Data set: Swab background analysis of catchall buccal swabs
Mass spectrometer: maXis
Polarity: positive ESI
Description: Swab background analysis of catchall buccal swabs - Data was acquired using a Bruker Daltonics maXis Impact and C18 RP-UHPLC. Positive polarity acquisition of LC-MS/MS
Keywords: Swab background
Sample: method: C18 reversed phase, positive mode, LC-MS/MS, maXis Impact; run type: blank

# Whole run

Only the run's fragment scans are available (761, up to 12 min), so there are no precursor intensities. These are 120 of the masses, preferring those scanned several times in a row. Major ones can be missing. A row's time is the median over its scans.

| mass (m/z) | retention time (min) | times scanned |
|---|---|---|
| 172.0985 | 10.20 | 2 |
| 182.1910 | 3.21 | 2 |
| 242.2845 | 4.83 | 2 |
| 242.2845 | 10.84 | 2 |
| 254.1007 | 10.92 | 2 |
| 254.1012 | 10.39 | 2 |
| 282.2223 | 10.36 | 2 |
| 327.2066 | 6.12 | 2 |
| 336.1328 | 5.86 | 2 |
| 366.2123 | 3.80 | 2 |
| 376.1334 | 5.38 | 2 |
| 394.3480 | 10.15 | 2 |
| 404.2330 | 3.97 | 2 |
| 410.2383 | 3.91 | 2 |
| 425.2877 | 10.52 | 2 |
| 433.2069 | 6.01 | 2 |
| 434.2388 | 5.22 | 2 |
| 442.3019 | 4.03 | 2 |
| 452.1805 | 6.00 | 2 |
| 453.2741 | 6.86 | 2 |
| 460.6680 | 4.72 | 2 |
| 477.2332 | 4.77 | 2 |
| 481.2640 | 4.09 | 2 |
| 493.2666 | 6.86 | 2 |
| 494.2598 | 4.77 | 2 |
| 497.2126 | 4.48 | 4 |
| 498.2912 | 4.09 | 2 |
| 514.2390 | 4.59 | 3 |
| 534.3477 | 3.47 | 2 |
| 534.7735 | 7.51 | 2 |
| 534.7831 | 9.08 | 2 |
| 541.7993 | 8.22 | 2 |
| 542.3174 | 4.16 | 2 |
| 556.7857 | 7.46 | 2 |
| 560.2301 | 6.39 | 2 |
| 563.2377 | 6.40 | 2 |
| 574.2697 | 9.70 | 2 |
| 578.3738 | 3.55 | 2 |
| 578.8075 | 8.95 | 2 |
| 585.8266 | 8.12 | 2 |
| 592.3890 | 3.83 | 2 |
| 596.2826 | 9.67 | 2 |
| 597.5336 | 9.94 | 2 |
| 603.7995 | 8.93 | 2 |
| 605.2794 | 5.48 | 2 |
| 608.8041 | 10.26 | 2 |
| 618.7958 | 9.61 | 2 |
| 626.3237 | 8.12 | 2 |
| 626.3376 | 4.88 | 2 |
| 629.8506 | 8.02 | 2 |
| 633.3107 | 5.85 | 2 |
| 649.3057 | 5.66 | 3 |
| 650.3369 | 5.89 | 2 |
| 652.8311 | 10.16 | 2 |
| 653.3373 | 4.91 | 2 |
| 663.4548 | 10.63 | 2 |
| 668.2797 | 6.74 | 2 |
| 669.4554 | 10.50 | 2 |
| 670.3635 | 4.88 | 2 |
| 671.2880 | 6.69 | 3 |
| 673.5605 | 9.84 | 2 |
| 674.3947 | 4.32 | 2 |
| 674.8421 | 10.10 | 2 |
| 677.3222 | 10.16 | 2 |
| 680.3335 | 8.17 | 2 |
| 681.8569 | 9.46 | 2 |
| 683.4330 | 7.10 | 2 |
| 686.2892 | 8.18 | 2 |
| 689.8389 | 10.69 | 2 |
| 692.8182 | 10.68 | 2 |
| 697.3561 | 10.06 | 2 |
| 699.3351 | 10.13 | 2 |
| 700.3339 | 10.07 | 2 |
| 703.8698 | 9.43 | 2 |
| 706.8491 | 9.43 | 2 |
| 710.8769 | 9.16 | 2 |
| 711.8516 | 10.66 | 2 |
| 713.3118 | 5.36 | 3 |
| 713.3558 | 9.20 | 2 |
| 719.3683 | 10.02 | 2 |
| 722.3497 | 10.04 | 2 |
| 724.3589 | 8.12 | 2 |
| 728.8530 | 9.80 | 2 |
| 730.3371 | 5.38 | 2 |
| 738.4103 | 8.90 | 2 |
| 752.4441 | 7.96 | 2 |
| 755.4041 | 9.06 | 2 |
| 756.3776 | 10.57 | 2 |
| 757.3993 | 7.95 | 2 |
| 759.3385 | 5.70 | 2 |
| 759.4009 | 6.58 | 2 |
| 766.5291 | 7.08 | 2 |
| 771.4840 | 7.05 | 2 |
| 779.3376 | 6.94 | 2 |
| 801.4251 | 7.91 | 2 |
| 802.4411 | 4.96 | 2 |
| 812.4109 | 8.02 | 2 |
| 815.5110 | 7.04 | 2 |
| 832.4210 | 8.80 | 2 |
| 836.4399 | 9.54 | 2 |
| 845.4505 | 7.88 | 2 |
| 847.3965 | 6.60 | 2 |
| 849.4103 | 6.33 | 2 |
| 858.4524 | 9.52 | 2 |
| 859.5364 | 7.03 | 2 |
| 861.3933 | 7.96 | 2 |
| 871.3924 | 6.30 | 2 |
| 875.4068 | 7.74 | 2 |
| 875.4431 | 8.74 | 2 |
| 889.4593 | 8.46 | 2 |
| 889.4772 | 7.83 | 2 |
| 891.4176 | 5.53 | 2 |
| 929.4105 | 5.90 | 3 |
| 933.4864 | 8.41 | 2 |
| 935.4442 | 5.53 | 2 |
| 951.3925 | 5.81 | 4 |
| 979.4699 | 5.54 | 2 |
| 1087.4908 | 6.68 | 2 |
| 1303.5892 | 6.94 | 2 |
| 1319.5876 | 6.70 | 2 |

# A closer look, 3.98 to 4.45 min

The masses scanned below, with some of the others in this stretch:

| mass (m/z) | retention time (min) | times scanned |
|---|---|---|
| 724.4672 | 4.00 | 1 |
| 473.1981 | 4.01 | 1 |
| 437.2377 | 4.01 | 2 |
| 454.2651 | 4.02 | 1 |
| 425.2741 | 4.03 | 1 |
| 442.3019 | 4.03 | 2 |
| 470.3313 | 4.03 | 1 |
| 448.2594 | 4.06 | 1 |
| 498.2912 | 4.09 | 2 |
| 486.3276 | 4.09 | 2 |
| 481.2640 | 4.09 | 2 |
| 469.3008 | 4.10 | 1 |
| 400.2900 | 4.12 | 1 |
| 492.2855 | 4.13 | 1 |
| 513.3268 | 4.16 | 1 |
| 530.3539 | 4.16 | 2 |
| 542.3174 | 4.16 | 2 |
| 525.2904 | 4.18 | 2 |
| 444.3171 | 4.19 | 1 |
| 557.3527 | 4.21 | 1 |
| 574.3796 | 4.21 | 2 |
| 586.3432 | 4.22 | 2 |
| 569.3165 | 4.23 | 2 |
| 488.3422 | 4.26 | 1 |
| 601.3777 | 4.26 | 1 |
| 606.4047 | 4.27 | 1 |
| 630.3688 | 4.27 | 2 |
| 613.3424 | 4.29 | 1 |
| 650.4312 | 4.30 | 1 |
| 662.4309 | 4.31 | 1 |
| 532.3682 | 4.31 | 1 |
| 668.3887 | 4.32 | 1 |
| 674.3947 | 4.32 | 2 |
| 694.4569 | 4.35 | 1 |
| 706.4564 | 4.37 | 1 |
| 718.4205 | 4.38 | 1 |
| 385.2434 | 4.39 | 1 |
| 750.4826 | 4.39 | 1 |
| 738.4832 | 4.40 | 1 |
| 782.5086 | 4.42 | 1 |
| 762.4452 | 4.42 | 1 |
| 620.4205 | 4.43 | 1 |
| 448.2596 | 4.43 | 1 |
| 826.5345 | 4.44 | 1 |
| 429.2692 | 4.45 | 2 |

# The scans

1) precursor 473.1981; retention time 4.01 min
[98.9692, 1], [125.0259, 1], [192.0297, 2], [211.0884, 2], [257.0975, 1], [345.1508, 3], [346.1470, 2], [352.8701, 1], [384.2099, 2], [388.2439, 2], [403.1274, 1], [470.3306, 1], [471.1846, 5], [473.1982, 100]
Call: Tentative composition C20H34NaO11+. Another ion of the same compound would help confirm this.

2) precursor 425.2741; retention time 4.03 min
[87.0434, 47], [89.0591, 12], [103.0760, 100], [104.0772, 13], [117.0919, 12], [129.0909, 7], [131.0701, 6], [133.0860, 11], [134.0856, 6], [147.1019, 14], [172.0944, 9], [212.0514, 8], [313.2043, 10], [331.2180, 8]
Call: Likely formula C20H40O9 ([M+H]+, ion C20H41O9+). Likely class: Organooxygen compounds. This scan alone may not settle the call.
Peaks: 87.0434 C4H7O2+ | 89.0591 C4H9O2+ | 103.0760 C5H11O2+ | 117.0919 C6H13O2+ | 129.0909 C7H13O2+ | 131.0701 C6H11O3+ | 133.0860 C6H13O3+ | 147.1019 C7H15O3+ | 313.2043 C17H29O5+
Structure candidates for C20H40O9 [M+H]+, most likely first: C=CCOCCOCCOCCOCCOCCOCCOCCOCCOC, p=0.42 | C=C(C)OCCOCCOCCOCCOCCOCCOCCOCCOC (in silico), p=0.03 | something else, p=0.55

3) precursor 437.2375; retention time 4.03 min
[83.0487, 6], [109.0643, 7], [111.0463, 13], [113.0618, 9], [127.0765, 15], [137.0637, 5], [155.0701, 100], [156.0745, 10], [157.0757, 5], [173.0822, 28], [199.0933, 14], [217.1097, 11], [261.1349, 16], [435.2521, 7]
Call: Likely formula C20H36O10 ([M+H]+, ion C20H37O10+).
Peaks: 83.0487 C5H7O+ | 109.0643 C7H9O+ | 127.0765 C7H11O2+ | 155.0701 C8H11O3+ | 173.0822 C8H13O4+ | 217.1097 C10H17O5+ | 261.1349 C12H21O6+
Structure candidates for C20H36O10 [M+H]+, most likely first: O=C1CCCCC(=O)OCCOCCOCCOCCOCCOCCOCCO1 (in silico), p=0.14 | something else, p=0.86

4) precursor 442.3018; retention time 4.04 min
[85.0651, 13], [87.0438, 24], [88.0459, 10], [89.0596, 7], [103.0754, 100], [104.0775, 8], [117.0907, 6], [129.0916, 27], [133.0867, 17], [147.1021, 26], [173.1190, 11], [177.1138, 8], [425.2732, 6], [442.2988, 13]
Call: Elutes with scan 2, and together they fit one molecule, C20H40O9, as [M+H]+ there and [M+NH4]+ here. So this ion is probably C20H44NO9+.
Peaks: 85.0651 C5H9O+ | 87.0438 C4H7O2+ | 89.0596 C4H9O2+ | 103.0754 C5H11O2+ | 117.0907 C6H13O2+ | 129.0916 C7H13O2+ | 133.0867 C6H13O3+ | 147.1021 C7H15O3+ | 173.1190 C9H17O3+ | 177.1138 C8H17O4+ | 425.2732 C20H41O9+ (loss of NH3) | 442.2988 precursor
Structure candidates for C20H40O9 [M+NH4]+, most likely first: C=CCOCCOCCOCCOCCOCCOCCOCCOCCOC, p=0.44 | COCCOCCOCCOCCOCCOCCOCCC(=O)OC(C)(C)C, p=0.04 | C=C(C)OCCOCCOCCOCCOCCOCCOCCOCCOC (in silico), p=0.03 | something else, p=0.49

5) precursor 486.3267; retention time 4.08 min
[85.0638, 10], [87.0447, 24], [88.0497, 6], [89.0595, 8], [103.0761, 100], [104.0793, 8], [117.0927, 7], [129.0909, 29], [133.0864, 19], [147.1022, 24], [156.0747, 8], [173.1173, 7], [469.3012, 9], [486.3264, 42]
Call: Tentatively C=CCOCCOCCOCCOCCOCCOCCOCCOCCOCCOC (C22H44O10, [M+NH4]+). Likely class: Organooxygen compounds.
Peaks: 85.0638 C5H9O+ | 87.0447 C4H7O2+ | 89.0595 C4H9O2+ | 103.0761 C5H11O2+ | 117.0927 C6H13O2+ | 129.0909 C7H13O2+ | 133.0864 C6H13O3+ | 147.1022 C7H15O3+ | 173.1173 C9H17O3+ | 469.3012 C22H45O10+ (loss of NH3) | 486.3264 precursor
Structure candidates for C22H44O10 [M+NH4]+, most likely first: C=CCOCCOCCOCCOCCOCCOCCOCCOCCOCCOC, p=0.58 | something else, p=0.42

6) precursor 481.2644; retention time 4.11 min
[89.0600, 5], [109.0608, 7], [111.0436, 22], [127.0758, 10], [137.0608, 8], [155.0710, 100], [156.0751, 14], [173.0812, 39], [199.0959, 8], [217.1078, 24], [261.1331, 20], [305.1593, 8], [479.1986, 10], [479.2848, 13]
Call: Likely formula C22H40O11 ([M+H]+, ion C22H41O11+).
Peaks: 89.0600 C4H9O2+ | 111.0436 C6H7O2+ | 127.0758 C7H11O2+ | 137.0608 C8H9O2+ | 155.0710 C8H11O3+ | 173.0812 C8H13O4+ | 199.0959 C10H15O4+ | 217.1078 C10H17O5+ | 261.1331 C12H21O6+ | 305.1593 C14H25O7+
Structure candidates, most likely first: O=C1CCCCC(=O)OCCOCCOCCOCCOCCOCCOCCOCCO1 as [M+H]+ (in silico), p=0.09 | O=C(CCCCC(=O)OCCOCCOCCOCCO)OCCOCCOCCOCCO as [M+H-H2O]+, p=0.04 | something else, p=0.87

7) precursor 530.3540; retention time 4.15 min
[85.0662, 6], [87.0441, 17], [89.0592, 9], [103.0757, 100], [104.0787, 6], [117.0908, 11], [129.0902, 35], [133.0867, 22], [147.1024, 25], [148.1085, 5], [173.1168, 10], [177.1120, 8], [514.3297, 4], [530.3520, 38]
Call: Tentatively C=CCOCCOCCOCCOCCOCCOCCOCCOCCOCCOCCOC (C24H48O11, [M+NH4]+).
Peaks: 85.0662 C5H9O+ | 87.0441 C4H7O2+ | 89.0592 C4H9O2+ | 103.0757 C5H11O2+ | 117.0908 C6H13O2+ | 129.0902 C7H13O2+ | 133.0867 C6H13O3+ | 147.1024 C7H15O3+ | 173.1168 C9H17O3+ | 177.1120 C8H17O4+ | 530.3520 precursor
Structure candidates for C24H48O11 [M+NH4]+, most likely first: C=CCOCCOCCOCCOCCOCCOCCOCCOCCOCCOCCOC, p=0.51 | C=COCCCOCCOCCOCCOCCOCCOCCOCCOCCOCCOC, p=0.03 | something else, p=0.46

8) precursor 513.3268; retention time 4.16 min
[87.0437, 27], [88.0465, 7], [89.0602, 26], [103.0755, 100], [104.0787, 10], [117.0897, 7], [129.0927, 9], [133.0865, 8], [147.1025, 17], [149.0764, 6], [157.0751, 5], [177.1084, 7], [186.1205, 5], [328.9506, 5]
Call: Appears at about the same time as scan 7, and the two masses fit one molecule, C24H48O11, as [M+NH4]+ there and [M+H]+ here. The ion is then C24H49O11+.
Peaks: 87.0437 C4H7O2+ | 89.0602 C4H9O2+ | 103.0755 C5H11O2+ | 117.0897 C6H13O2+ | 129.0927 C7H13O2+ | 133.0865 C6H13O3+ | 147.1025 C7H15O3+

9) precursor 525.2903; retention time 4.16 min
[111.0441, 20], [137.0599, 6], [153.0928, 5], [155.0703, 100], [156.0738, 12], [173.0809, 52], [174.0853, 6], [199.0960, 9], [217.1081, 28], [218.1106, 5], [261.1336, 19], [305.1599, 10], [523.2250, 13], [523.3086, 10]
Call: Likely formula C24H44O12 ([M+H]+, ion C24H45O12+).
Peaks: 111.0441 C6H7O2+ | 137.0599 C8H9O2+ | 153.0928 C9H13O2+ | 155.0703 C8H11O3+ | 173.0809 C8H13O4+ | 199.0960 C10H15O4+ | 217.1081 C10H17O5+ | 261.1336 C12H21O6+ | 305.1599 C14H25O7+

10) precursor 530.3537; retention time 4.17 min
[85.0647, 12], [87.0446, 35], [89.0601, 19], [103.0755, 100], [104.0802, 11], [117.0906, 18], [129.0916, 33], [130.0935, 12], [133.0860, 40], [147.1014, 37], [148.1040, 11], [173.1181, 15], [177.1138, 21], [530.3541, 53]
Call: Likely formula C24H48O11 ([M+NH4]+, ion C24H52NO11+).
Peaks: 85.0647 C5H9O+ | 87.0446 C4H7O2+ | 89.0601 C4H9O2+ | 103.0755 C5H11O2+ | 117.0906 C6H13O2+ | 129.0916 C7H13O2+ | 133.0860 C6H13O3+ | 147.1014 C7H15O3+ | 173.1181 C9H17O3+ | 177.1138 C8H17O4+ | 530.3541 precursor
Structure candidates for C24H48O11 [M+NH4]+, most likely first: C=CCOCCOCCOCCOCCOCCOCCOCCOCCOCCOCCOC, p=0.54 | C=COCCCOCCOCCOCCOCCOCCOCCOCCOCCOCCOC, p=0.03 | something else, p=0.43

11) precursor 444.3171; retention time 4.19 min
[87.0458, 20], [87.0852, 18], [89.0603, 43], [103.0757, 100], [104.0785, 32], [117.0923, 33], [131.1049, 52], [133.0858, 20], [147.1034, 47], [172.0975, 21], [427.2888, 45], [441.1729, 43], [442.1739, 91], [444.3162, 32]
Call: The ion is C20H46NO9+. This scan alone may not settle the call.
Peaks: 87.0458 C4H7O2+ | 89.0603 C4H9O2+ | 103.0757 C5H11O2+ | 117.0923 C6H13O2+ | 131.1049 C7H15O2+ | 133.0858 C6H13O3+ | 147.1034 C7H15O3+ | 172.0975 C8H14NO3+ | 427.2888 C20H43O9+ (loss of NH3) | 444.3162 precursor

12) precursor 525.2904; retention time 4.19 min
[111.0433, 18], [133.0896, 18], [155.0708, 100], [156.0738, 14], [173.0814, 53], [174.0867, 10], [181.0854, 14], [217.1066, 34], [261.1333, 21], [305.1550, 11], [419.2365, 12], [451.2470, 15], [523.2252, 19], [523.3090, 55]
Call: Tentative composition C24H45O12+.
Peaks: 111.0433 C6H7O2+ | 155.0708 C8H11O3+ | 173.0814 C8H13O4+ | 181.0854 C10H13O3+ | 217.1066 C10H17O5+ | 261.1333 C12H21O6+
Structure candidates for C24H44O12 [M+H]+, most likely first: CC(C)(C)OC(=O)COCCOCCOCCOCCOCCOCCOC(=O)CCCCC(=O)O, p=0.08 | CCCC(=O)OCCOCCOCCOCCOCCOCCOCCOC(=O)CCCCC(=O)O, p=0.06 | C=COCCOCCOCCOCCOCCOCCOCCOCCOC(=O)CCCCC(=O)O, p=0.06 | something else, p=0.80

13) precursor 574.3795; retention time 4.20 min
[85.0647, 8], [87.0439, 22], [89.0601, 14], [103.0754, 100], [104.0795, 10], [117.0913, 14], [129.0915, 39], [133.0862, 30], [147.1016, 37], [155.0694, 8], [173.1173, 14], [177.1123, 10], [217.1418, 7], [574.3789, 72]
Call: Likely formula C26H52O12 ([M+NH4]+, ion C26H56NO12+). Likely class: Organooxygen compounds. This scan alone may not settle the call.
Peaks: 85.0647 C5H9O+ | 87.0439 C4H7O2+ | 89.0601 C4H9O2+ | 103.0754 C5H11O2+ | 117.0913 C6H13O2+ | 129.0915 C7H13O2+ | 133.0862 C6H13O3+ | 147.1016 C7H15O3+ | 155.0694 C8H11O3+ | 173.1173 C9H17O3+ | 177.1123 C8H17O4+ | 217.1418 C11H21O4+ | 574.3789 precursor
Structure candidates for C26H52O12 [M+NH4]+, most likely first: C=CCOCCOCCOCCOCCOCCOCCOCCOCCOCCOCCOCCOC, p=0.45 | COCCOCCOCCOCCOCCOCCOCCOCCOCCOCCOC1CCCCO1, p=0.06 | COCCOCCOCCOCCOCCOCCOCCOCCOCCOCCC(=O)OC(C)(C)C, p=0.04 | something else, p=0.45

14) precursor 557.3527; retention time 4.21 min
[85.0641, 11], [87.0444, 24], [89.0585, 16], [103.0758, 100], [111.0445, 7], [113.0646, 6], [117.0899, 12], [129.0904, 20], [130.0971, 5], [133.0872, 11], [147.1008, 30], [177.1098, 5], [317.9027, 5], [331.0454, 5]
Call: Comes out with scan 13, and the two masses fit one molecule, C26H52O12, as [M+NH4]+ there and [M+H]+ here. Tentatively C=CCOCCOCCOCCOCCOCCOCCOCCOCCOCCOCCOCCOC (C26H52O12, [M+H]+).
Peaks: 85.0641 C5H9O+ | 87.0444 C4H7O2+ | 89.0585 C4H9O2+ | 103.0758 C5H11O2+ | 111.0445 C6H7O2+ | 117.0899 C6H13O2+ | 129.0904 C7H13O2+ | 133.0872 C6H13O3+ | 147.1008 C7H15O3+
Structure candidates for C26H52O12 [M+H]+, most likely first: C=CCOCCOCCOCCOCCOCCOCCOCCOCCOCCOCCOCCOC, p=0.56 | COCCOCCOCCOCCOCCOCCOCCOCCOCCOCCOC1CCCCO1, p=0.06 | C=COCCCOCCOCCOCCOCCOCCOCCOCCOCCOCCOCCOC, p=0.03 | something else, p=0.35

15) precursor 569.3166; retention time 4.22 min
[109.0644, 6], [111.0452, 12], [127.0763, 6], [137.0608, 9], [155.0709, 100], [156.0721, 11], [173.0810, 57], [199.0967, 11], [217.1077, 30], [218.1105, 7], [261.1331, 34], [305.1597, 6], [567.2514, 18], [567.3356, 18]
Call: Likely formula C26H48O13 ([M+H]+, ion C26H49O13+).
Peaks: 109.0644 C7H9O+ | 111.0452 C6H7O2+ | 127.0763 C7H11O2+ | 137.0608 C8H9O2+ | 155.0709 C8H11O3+ | 173.0810 C8H13O4+ | 199.0967 C10H15O4+ | 217.1077 C10H17O5+ | 261.1331 C12H21O6+ | 305.1597 C14H25O7+

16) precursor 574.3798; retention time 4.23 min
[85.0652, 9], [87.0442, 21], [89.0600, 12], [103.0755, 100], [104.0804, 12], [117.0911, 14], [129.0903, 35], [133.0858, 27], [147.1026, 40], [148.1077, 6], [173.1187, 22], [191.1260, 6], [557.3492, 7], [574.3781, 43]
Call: Elutes with scan 14, and together they fit one molecule, C26H52O12, as [M+H]+ there and [M+NH4]+ here. So this ion is probably C26H56NO12+.
Peaks: 85.0652 C5H9O+ | 87.0442 C4H7O2+ | 89.0600 C4H9O2+ | 103.0755 C5H11O2+ | 117.0911 C6H13O2+ | 129.0903 C7H13O2+ | 133.0858 C6H13O3+ | 147.1026 C7H15O3+ | 173.1187 C9H17O3+ | 191.1260 C9H19O4+ | 557.3492 C26H53O12+ (loss of NH3) | 574.3781 precursor
Structure candidates for C26H52O12 [M+NH4]+, most likely first: C=CCOCCOCCOCCOCCOCCOCCOCCOCCOCCOCCOCCOC, p=0.45 | COCCOCCOCCOCCOCCOCCOCCOCCOCCOCCOC1CCCCO1, p=0.06 | COCCOCCOCCOCCOCCOCCOCCOCCOCCOCCC(=O)OC(C)(C)C, p=0.04 | something else, p=0.45

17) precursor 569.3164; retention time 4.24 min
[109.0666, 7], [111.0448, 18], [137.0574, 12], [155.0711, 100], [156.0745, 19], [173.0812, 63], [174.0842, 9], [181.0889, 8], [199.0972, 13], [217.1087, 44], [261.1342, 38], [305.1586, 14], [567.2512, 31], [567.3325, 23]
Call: Likely formula C26H48O13 ([M+H]+, ion C26H49O13+).
Peaks: 109.0666 C7H9O+ | 111.0448 C6H7O2+ | 155.0711 C8H11O3+ | 173.0812 C8H13O4+ | 199.0972 C10H15O4+ | 217.1087 C10H17O5+ | 261.1342 C12H21O6+ | 305.1586 C14H25O7+

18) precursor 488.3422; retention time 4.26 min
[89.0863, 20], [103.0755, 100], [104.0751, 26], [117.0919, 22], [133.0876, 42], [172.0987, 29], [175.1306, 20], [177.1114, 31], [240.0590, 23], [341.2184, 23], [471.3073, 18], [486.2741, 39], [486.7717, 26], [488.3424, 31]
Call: The ion is C22H50NO10+. This scan alone may not settle the call. Much of the strong signal is not assigned to this ion.

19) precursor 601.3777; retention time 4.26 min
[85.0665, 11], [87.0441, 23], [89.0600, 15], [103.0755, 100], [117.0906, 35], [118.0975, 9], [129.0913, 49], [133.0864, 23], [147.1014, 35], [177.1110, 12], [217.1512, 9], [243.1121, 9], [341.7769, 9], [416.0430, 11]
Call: Tentative composition C28H57O13+.
Peaks: 85.0665 C5H9O+ | 87.0441 C4H7O2+ | 89.0600 C4H9O2+ | 103.0755 C5H11O2+ | 117.0906 C6H13O2+ | 129.0913 C7H13O2+ | 133.0864 C6H13O3+ | 147.1014 C7H15O3+ | 177.1110 C8H17O4+

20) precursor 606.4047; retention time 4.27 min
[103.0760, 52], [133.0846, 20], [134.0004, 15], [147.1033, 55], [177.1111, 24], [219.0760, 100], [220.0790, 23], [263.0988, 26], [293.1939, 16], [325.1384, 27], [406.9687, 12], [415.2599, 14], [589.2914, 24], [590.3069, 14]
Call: The ion is C27H60NO13+. This scan alone may not settle the call.
Peaks: 103.0760 C5H11O2+ | 133.0846 C6H13O3+ | 147.1033 C7H15O3+ | 177.1111 C8H17O4+

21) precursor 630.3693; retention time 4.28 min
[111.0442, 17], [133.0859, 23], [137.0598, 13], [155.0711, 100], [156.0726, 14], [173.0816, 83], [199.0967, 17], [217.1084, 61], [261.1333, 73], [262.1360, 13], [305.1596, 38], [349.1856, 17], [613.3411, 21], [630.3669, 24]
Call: Likely formula C28H52O14 ([M+NH4]+, ion C28H56NO14+).
Peaks: 111.0442 C6H7O2+ | 133.0859 C6H13O3+ | 137.0598 C8H9O2+ | 155.0711 C8H11O3+ | 173.0816 C8H13O4+ | 199.0967 C10H15O4+ | 217.1084 C10H17O5+ | 261.1333 C12H21O6+ | 305.1596 C14H25O7+ | 349.1856 C16H29O8+ | 613.3411 C28H53O14+ (loss of NH3) | 630.3669 precursor

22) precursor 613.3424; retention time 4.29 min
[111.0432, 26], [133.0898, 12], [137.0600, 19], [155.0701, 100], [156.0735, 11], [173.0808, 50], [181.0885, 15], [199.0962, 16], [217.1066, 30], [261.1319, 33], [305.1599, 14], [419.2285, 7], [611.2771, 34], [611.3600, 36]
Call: Comes out with scan 21, and together they fit one molecule, C28H52O14, as [M+NH4]+ there and [M+H]+ here. So this ion is probably C28H53O14+.
Peaks: 111.0432 C6H7O2+ | 137.0600 C8H9O2+ | 155.0701 C8H11O3+ | 173.0808 C8H13O4+ | 199.0962 C10H15O4+ | 217.1066 C10H17O5+ | 261.1319 C12H21O6+ | 305.1599 C14H25O7+ | 419.2285 C20H35O9+

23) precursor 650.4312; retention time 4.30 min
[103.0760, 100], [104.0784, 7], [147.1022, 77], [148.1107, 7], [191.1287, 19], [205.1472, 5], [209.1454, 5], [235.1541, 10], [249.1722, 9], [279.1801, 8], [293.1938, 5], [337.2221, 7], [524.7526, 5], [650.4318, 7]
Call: Likely formula C29H60O14 ([M+NH4]+, ion C29H64NO14+). Likely class: Organooxygen compounds. This scan alone may not settle the call.
Peaks: 103.0760 C5H11O2+ | 147.1022 C7H15O3+ | 191.1287 C9H19O4+ | 235.1541 C11H23O5+ | 279.1801 C13H27O6+ | 337.2221 C16H33O7+ | 650.4318 precursor
Structure candidates for C29H60O14 [M+NH4]+, most likely first: CCOCCOCCOCCOCCOCCOCCOCCOCCOCCOCCOCCOCCOCCOC, p=0.17 | something else, p=0.83

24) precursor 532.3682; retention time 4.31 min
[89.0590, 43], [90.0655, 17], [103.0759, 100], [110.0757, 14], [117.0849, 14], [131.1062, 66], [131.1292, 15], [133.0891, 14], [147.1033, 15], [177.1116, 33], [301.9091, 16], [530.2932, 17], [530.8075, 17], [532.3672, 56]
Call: Likely formula C24H50O11 ([M+NH4]+, ion C24H54NO11+). Likely class: Organooxygen compounds. This scan alone may not settle the call.
Peaks: 89.0590 C4H9O2+ | 103.0759 C5H11O2+ | 131.1062 C7H15O2+ | 147.1033 C7H15O3+ | 177.1116 C8H17O4+ | 532.3672 precursor

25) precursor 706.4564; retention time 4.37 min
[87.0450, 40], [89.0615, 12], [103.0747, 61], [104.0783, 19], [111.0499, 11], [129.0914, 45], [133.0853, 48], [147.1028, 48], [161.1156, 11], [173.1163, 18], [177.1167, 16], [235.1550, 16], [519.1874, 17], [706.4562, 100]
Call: Tentative composition C32H68NO15+. This scan alone may not settle the call.
Peaks: 87.0450 C4H7O2+ | 89.0615 C4H9O2+ | 103.0747 C5H11O2+ | 129.0914 C7H13O2+ | 133.0853 C6H13O3+ | 147.1028 C7H15O3+ | 161.1156 C8H17O3+ | 173.1163 C9H17O3+ | 235.1550 C11H23O5+ | 706.4562 precursor

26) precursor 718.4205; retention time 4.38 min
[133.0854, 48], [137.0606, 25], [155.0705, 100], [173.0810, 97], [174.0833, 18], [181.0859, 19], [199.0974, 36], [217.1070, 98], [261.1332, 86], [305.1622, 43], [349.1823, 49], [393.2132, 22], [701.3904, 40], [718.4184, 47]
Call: Tentative composition C32H64NO16+.
Peaks: 133.0854 C6H13O3+ | 137.0606 C8H9O2+ | 155.0705 C8H11O3+ | 173.0810 C8H13O4+ | 181.0859 C10H13O3+ | 199.0974 C10H15O4+ | 217.1070 C10H17O5+ | 261.1332 C12H21O6+ | 393.2132 C18H33O9+ | 701.3904 C32H61O16+ (loss of NH3) | 718.4184 precursor

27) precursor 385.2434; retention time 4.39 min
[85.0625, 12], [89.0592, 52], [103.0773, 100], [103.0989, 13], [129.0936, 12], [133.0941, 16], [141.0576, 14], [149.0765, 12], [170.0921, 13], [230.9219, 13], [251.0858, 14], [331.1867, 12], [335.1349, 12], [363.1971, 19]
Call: Tentative composition C17H37O9+. This scan alone may not settle the call. Much of the strong signal is not assigned to this ion.

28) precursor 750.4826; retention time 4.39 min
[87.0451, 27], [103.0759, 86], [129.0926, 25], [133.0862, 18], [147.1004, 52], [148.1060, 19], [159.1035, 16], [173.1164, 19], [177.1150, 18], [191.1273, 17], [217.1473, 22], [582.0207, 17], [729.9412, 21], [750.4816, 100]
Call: By mass alone: 87.0451 C4H7O2+.

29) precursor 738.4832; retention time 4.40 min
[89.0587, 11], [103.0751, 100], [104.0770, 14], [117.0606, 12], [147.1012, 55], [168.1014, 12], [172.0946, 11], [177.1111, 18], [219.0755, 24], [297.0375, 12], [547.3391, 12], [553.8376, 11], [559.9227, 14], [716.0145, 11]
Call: By mass alone: 89.0587 C4H9O2+.

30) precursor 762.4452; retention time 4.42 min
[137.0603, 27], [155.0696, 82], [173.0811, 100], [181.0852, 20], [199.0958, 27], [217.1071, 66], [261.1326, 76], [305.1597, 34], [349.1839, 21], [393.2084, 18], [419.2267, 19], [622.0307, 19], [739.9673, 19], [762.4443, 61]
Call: Unassigned.

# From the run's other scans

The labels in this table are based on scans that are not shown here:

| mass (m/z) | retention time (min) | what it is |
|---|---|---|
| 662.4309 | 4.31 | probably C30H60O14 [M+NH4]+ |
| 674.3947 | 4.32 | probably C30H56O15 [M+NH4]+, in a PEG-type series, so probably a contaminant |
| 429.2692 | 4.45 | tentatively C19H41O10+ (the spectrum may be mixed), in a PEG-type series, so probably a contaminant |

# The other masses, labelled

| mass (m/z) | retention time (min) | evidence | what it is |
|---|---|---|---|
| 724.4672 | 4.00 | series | likely a PEG-type polymer or detergent, one of a series 44.026 Da apart in neutral mass |
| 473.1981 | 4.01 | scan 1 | tentatively C20H34NaO11+ |
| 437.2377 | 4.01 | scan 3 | probably C20H36O10 [M+H]+, in a PEG-type series, so probably a contaminant |
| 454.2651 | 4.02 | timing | probably [M+NH4]+ of the molecule that gives 437.2377 (C20H36O10), in a PEG-type series, so probably a contaminant |
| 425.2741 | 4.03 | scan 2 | probably C20H40O9 [M+H]+, in a PEG-type series, so probably a contaminant |
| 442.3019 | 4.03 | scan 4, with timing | probably [M+NH4]+ of the molecule that gives 425.2741 (C20H40O9), in a PEG-type series, so probably a contaminant |
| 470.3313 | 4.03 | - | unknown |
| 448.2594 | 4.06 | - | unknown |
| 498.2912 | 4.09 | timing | probably [M+NH4]+ of the molecule that gives 481.2640 (C22H40O11), in a PEG-type series, so probably a contaminant |
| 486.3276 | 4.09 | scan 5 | tentatively C=CCOCCOCCOCCOCCOCCOCCOCCOCCOCCOC, C22H44O10 [M+NH4]+, usually a lab contaminant |
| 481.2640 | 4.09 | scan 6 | probably C22H40O11 [M+H]+, in a PEG-type series, so probably a contaminant |
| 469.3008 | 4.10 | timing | probably [M+H]+ of the molecule that gives 486.3276 (tentatively C=CCOCCOCCOCCOCCOCCOCCOCCOCCOCCOC), usually a lab contaminant |
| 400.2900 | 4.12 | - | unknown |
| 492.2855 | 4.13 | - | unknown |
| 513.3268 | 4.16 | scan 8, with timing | probably [M+H]+ of the molecule that gives 530.3539 (tentatively C=CCOCCOCCOCCOCCOCCOCCOCCOCCOCCOCCOC), usually a lab contaminant |
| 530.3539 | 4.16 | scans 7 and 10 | tentatively C=CCOCCOCCOCCOCCOCCOCCOCCOCCOCCOCCOC, C24H48O11 [M+NH4]+, usually a lab contaminant |
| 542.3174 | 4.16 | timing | probably [M+NH4]+ of the molecule that gives 525.2904 (C24H44O12), in a PEG-type series, so probably a contaminant |
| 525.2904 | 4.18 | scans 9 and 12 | probably C24H44O12 [M+H]+, in a PEG-type series, so probably a contaminant |
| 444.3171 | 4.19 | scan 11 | probably C20H46NO9+ |
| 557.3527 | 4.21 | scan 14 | tentatively C=CCOCCOCCOCCOCCOCCOCCOCCOCCOCCOCCOCCOC, C26H52O12 [M+H]+, usually a lab contaminant |
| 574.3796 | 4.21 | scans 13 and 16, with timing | probably [M+NH4]+ of the molecule that gives 557.3527 (tentatively C=CCOCCOCCOCCOCCOCCOCCOCCOCCOCCOCCOCCOC), usually a lab contaminant |
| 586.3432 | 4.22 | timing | probably [M+NH4]+ of the molecule that gives 569.3165 (C26H48O13), in a PEG-type series, so probably a contaminant |
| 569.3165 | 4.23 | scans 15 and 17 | probably C26H48O13 [M+H]+, in a PEG-type series, so probably a contaminant |
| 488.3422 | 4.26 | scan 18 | probably C22H50NO10+ (the spectrum may be mixed) |
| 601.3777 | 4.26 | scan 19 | tentatively C28H57O13+, in a PEG-type series, so probably a contaminant |
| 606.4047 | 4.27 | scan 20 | probably C27H60NO13+, in a PEG-type series, so probably a contaminant |
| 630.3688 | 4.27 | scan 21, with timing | probably [M+NH4]+ of the molecule that gives 613.3424 (C28H52O14), in a PEG-type series, so probably a contaminant |
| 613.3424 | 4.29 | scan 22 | probably C28H52O14 [M+H]+, in a PEG-type series, so probably a contaminant |
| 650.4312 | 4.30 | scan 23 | probably C29H60O14 [M+NH4]+, in a PEG-type series, so probably a contaminant |
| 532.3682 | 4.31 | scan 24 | probably C24H50O11 [M+NH4]+ |
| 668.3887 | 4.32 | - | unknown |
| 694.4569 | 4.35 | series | likely a PEG-type polymer or detergent, one of a series 44.026 Da apart in neutral mass |
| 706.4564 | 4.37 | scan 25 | tentatively C32H68NO15+ |
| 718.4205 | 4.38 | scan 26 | tentatively C32H64NO16+, in a PEG-type series, so probably a contaminant |
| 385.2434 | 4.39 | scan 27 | tentatively C17H37O9+ (the spectrum may be mixed), in a PEG-type series, so probably a contaminant |
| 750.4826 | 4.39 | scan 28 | unknown |
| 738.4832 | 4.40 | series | likely a PEG-type polymer or detergent, one of a series 44.026 Da apart in neutral mass |
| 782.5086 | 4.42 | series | likely a PEG-type polymer or detergent, one of a series 44.026 Da apart in neutral mass |
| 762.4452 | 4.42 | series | likely a PEG-type polymer or detergent, one of a series 44.026 Da apart in neutral mass |
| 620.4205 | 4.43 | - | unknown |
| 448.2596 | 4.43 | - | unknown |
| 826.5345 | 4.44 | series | likely a PEG-type polymer or detergent, one of a series 44.026 Da apart in neutral mass |

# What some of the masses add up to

- At 4.01 min, 2 masses probably come from one molecule, C20H36O10, in a PEG-type series, so probably a contaminant: 437.2377 [M+H]+ and 454.2651 [M+NH4]+.
- At 4.03 min, 2 masses probably come from one molecule, C20H40O9, in a PEG-type series, so probably a contaminant: 425.2741 [M+H]+ and 442.3019 [M+NH4]+.
- At 4.09 min, 2 masses probably come from one molecule, tentatively C=CCOCCOCCOCCOCCOCCOCCOCCOCCOCCOC (C22H44O10), usually a lab contaminant: 486.3276 [M+NH4]+ and 469.3008 [M+H]+.
- At 4.09 min, 2 masses probably come from one molecule, C22H40O11, in a PEG-type series, so probably a contaminant: 481.2640 [M+H]+ and 498.2912 [M+NH4]+.
- At 4.16 min, 2 masses probably come from one molecule, tentatively C=CCOCCOCCOCCOCCOCCOCCOCCOCCOCCOCCOC (C24H48O11), usually a lab contaminant: 530.3539 [M+NH4]+ and 513.3268 [M+H]+.
- At 4.18 min, 2 masses probably come from one molecule, C24H44O12, in a PEG-type series, so probably a contaminant: 525.2904 [M+H]+ and 542.3174 [M+NH4]+.
- At 4.21 min, 2 masses probably come from one molecule, tentatively C=CCOCCOCCOCCOCCOCCOCCOCCOCCOCCOCCOCCOC (C26H52O12), usually a lab contaminant: 557.3527 [M+H]+ and 574.3796 [M+NH4]+.
- At 4.23 min, 2 masses probably come from one molecule, C26H48O13, in a PEG-type series, so probably a contaminant: 569.3165 [M+H]+ and 586.3432 [M+NH4]+.
- At 4.29 min, 2 masses probably come from one molecule, C28H52O14, in a PEG-type series, so probably a contaminant: 613.3424 [M+H]+ and 630.3688 [M+NH4]+.